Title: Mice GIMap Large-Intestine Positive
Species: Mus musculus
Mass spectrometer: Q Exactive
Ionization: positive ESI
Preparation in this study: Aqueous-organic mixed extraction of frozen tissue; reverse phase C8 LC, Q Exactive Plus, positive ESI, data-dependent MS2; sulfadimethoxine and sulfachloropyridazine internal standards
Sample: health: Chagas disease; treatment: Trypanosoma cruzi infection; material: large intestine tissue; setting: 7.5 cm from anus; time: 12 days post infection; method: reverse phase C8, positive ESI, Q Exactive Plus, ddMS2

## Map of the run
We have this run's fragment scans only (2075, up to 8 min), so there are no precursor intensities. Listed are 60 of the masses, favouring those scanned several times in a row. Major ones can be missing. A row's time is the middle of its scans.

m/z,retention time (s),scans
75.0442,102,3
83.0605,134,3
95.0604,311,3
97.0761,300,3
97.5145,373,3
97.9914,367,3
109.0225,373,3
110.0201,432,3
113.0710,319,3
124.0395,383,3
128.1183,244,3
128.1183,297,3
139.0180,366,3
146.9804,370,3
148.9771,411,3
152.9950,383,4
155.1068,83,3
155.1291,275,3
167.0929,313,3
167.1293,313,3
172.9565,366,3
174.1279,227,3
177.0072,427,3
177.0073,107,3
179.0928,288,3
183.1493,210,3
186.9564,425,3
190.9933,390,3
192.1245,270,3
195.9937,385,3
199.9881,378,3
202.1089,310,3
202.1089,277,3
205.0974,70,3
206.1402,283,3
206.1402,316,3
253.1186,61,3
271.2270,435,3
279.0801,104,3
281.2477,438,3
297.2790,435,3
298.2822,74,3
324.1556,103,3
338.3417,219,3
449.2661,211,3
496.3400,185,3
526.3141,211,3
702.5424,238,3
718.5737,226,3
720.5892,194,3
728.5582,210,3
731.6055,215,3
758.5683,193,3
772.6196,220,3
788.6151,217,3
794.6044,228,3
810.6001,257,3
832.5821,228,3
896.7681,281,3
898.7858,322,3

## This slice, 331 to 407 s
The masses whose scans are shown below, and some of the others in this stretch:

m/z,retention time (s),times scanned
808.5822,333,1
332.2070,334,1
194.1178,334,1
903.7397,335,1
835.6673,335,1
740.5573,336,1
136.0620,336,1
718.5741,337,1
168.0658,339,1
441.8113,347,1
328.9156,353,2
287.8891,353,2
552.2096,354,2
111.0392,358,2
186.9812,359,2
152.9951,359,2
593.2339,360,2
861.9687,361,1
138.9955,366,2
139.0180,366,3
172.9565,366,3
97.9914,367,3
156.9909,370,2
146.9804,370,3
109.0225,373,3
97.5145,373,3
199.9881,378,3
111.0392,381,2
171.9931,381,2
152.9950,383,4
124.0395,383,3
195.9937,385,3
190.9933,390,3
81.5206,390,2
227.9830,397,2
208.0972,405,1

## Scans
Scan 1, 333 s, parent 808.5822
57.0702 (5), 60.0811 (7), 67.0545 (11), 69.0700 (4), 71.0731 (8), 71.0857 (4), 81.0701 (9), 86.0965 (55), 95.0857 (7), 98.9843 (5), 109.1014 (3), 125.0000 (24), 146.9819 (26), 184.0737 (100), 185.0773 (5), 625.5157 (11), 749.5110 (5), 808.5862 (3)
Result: Best ion formula, uncertain: C44H84NNaO8P+. Likely class: Glycerophospholipids.
Peaks: 808.5862: C44H84NNaO8P+ (precursor); 749.5110: C41H75NaO8P+ (C3H9N lost); 146.9819: C2H5NaO4P+; 95.0857: C7H11+; 86.0965: C5H12N+; 81.0701: C6H9+; 71.0857: C5H11+; 69.0700: C5H9+; 67.0545: C5H7+; 60.0811: C3H10N+; 57.0702: C4H9+

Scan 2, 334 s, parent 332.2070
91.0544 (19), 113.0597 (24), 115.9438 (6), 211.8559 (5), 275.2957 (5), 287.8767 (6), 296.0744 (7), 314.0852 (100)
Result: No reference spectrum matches. No confident formula. Low-mass fragments fit 113.0597 C6H9O2+, 91.0544 C7H7+. Often a marker: 91.0544 (benzyl or tropylium); isomers are possible.

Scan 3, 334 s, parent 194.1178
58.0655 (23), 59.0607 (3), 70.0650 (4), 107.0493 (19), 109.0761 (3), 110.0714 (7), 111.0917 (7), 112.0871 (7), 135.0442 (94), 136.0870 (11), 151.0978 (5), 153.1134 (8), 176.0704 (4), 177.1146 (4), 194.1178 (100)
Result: Ion C11H16NO2+, likely [M+H]+ of C11H15NO2; structure open. This scan alone may not settle the call.
Peaks: 194.1178: C11H16NO2+ (precursor); 135.0442: C8H7O2+ (C3H9N lost); 107.0493: C7H7O+ (C4H9NO lost); 58.0655: C3H8N+
Candidates for C11H15NO2 [M+H]+, with the chance of each: Butyl 4-aminobenzoate, CCCCOC(=O)c1ccc(N)cc1 7%; pentyl pyridine-4-carboxylate, CCCCCOC(=O)c1ccncc1 3%; something else 90%

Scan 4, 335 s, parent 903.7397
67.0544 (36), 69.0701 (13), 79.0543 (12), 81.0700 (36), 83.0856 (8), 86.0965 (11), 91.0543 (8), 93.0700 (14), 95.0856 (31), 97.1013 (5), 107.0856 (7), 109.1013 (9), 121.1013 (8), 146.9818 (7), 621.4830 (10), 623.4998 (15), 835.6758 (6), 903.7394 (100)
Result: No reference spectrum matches. No confident formula. Precursor loses C5H8 to 835.6758. Low-mass fragments fit 121.1013 C9H13+, 109.1013 C8H13+, 107.0856 C8H11+, 97.1013 C7H13+, 95.0856 C7H11+, 93.0700 C7H9+, 91.0543 C7H7+, 86.0965 C5H12N+, 83.0856 C6H11+, 81.0700 C6H9+, 79.0543 C6H7+, 69.0701 C5H9+, 67.0544 C5H7+. Often a marker: 91.0543 (benzyl or tropylium); isomers are possible.

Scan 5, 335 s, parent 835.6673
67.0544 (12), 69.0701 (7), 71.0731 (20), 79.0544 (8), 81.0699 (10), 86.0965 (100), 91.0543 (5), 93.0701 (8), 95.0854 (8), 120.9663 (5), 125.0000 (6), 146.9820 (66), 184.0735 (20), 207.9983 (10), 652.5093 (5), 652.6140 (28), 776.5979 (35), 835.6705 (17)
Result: Ion C47H93N2NaO6P+, likely [M+Na]+ of C47H93N2O6P; structure open.
Peaks: 835.6705: C47H93N2NaO6P+ (precursor); 652.5093: C38H71NO5P+; 207.9983: C3H8NNaO6P+; 146.9820: C2H5NaO4P+; 95.0854: C7H11+; 93.0701: C7H9+; 91.0543: C7H7+; 86.0965: C5H12N+; 81.0699: C6H9+; 79.0544: C6H7+; 69.0701: C5H9+; 67.0544: C5H7+

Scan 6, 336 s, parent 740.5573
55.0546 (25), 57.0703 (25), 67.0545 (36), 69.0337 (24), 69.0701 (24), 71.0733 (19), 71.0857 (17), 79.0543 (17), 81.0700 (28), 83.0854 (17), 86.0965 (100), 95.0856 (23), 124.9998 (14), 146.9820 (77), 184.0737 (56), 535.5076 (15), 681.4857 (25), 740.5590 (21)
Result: Best ion formula, uncertain: C40H80NNaO7P+.
Peaks: 740.5590: C40H80NNaO7P+ (precursor); 681.4857: C37H71NaO7P+ (C3H9N lost); 146.9820: C2H5NaO4P+; 95.0856: C7H11+; 86.0965: C5H12N+; 83.0854: C6H11+; 81.0700: C6H9+; 79.0543: C6H7+; 71.0857: C5H11+; 69.0701: C5H9+; 69.0337: C4H5O+; 67.0545: C5H7+; 57.0703: C4H9+; 55.0546: C4H7+

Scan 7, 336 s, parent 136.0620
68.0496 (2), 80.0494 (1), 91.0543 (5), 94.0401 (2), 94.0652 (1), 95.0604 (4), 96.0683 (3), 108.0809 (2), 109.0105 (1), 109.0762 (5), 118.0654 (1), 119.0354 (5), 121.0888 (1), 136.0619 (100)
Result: The ion is C5H6N5+. This scan alone may not settle the call.

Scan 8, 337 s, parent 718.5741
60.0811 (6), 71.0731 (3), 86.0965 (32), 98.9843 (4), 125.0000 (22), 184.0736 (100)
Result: Lipid: PC O-32:1 (C40H80NO7P, [M+H]+).
Peaks: 184.0736: C5H15NO4P+; 125.0000: C2H6O4P+; 86.0965: C5H12N+; 60.0811: C3H10N+

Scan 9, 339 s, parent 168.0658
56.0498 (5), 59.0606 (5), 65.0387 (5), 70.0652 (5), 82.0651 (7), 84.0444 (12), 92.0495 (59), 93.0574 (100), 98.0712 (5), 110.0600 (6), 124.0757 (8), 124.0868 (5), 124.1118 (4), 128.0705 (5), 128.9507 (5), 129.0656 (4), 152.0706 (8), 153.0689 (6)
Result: Ion C8H10NO3+, likely [M+H]+ of C8H9NO3; structure open.
Peaks: 124.0757: C7H10NO+ (CO2 lost); 110.0600: C6H8NO+ (C2H2O2 lost); 93.0574: C6H7N+•; 92.0495: C6H6N+ (C2H4O3 lost); 84.0444: C4H6NO+ (C4H4O2 lost); 82.0651: C5H8N+ (C3H2O3 lost); 70.0652: C4H8N+ (C4H2O3 lost); 65.0387: C5H5+; 56.0498: C3H6N+
Candidates for C8H9NO3 [M+H]+, with the chance of each: anilino methyl carbonate, COC(=O)ONc1ccccc1 15%; 2-anilinooxyacetic acid, O=C(O)CONc1ccccc1 5%; something else 80%

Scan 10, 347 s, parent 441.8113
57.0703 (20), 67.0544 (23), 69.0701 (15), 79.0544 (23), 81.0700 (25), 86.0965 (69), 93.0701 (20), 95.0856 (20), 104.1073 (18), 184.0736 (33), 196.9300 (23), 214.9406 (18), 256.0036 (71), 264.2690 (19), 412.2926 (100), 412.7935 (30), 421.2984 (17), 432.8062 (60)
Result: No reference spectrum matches. No confident formula. Low-mass fragments fit 104.1073 C5H14NO+, 95.0856 C7H11+, 93.0701 C7H9+, 86.0965 C5H12N+, 81.0700 C6H9+, 79.0544 C6H7+, 69.0701 C5H9+, 67.0544 C5H7+, 57.0703 C4H9+. Often a marker: 104.1073 (choline); isomers are possible.

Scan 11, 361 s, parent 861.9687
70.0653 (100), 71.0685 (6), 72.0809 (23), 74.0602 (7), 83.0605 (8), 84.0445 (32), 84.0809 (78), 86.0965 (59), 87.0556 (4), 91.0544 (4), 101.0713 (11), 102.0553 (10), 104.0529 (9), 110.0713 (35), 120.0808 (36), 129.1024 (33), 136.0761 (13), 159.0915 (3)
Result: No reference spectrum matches. No confident formula. Low-mass fragments fit 136.0761 C8H10NO+, 129.1024 C6H13N2O+, 120.0808 C8H10N+, 110.0713 C5H8N3+, 102.0553 C4H8NO2+, 101.0713 C4H9N2O+, 86.0965 C5H12N+, 84.0809 C5H10N+, 84.0445 C4H6NO+, 83.0605 C4H7N2+, 74.0602 C3H8NO+, 72.0809 C4H10N+, 70.0653 C4H8N+. Often a marker: 120.0808 (phenylalanine immonium), 110.0713 (histidine immonium), 86.0965 (leucine or isoleucine immonium); isomers are possible.

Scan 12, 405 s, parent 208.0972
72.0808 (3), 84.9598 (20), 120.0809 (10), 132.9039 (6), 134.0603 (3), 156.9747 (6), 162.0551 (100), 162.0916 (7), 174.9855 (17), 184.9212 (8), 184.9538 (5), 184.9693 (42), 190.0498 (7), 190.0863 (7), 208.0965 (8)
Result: Ion C11H14NO3+, likely [M+H]+ of C11H13NO3; structure open.
Peaks: 208.0965: C11H14NO3+ (precursor); 190.0863: C11H12NO2+ (H2O lost); 162.0916: C10H12NO+ (CH2O2 lost); 162.0551: C9H8NO2+ (C2H6O lost); 120.0809: C8H10N+ (C3H4O3 lost)
Candidates for C11H13NO3 [M+H]+, with the chance of each: N-acetylphenylalanine, CC(=O)NC(Cc1ccccc1)C(=O)O 36%; ethyl 2-acetamidobenzoate, CCOC(=O)c1ccccc1NC(C)=O 4%; something else 60%

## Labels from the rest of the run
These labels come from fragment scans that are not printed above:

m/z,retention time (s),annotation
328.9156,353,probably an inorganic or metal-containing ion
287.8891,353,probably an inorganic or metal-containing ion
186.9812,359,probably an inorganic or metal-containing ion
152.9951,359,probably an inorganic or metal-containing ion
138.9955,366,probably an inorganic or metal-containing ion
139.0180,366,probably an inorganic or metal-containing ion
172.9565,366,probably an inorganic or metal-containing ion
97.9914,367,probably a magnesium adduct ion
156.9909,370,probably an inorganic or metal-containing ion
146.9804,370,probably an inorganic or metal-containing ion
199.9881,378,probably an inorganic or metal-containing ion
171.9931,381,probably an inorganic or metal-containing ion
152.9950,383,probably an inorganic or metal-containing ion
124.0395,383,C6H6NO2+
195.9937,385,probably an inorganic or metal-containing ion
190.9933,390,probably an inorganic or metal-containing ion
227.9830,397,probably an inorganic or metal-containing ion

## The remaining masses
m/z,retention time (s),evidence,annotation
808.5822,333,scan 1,tentatively C44H84NNaO8P+
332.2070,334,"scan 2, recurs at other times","no label (perhaps background, or a peak's tail)"
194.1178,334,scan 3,probably C11H15NO2 [M+H]+
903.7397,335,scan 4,no label
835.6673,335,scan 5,probably C47H93N2O6P [M+Na]+
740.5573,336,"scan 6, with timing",probably [M+Na]+ of the molecule that gives 718.5741 (PC O-32:1)
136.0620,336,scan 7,probably C5H6N5+
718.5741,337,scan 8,"PC O-32:1, C40H80NO7P [M+H]+"
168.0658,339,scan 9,probably C8H9NO3 [M+H]+
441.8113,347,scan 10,no label
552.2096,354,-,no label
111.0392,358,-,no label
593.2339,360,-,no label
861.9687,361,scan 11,no label
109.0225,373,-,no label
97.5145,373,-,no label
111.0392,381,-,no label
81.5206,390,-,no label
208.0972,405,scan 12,probably C11H13NO3 [M+H]+

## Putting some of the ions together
- At 337 s, 2 masses probably come from one molecule, PC O-32:1 (C40H80NO7P): 718.5741 [M+H]+ and 740.5573 [M+Na]+.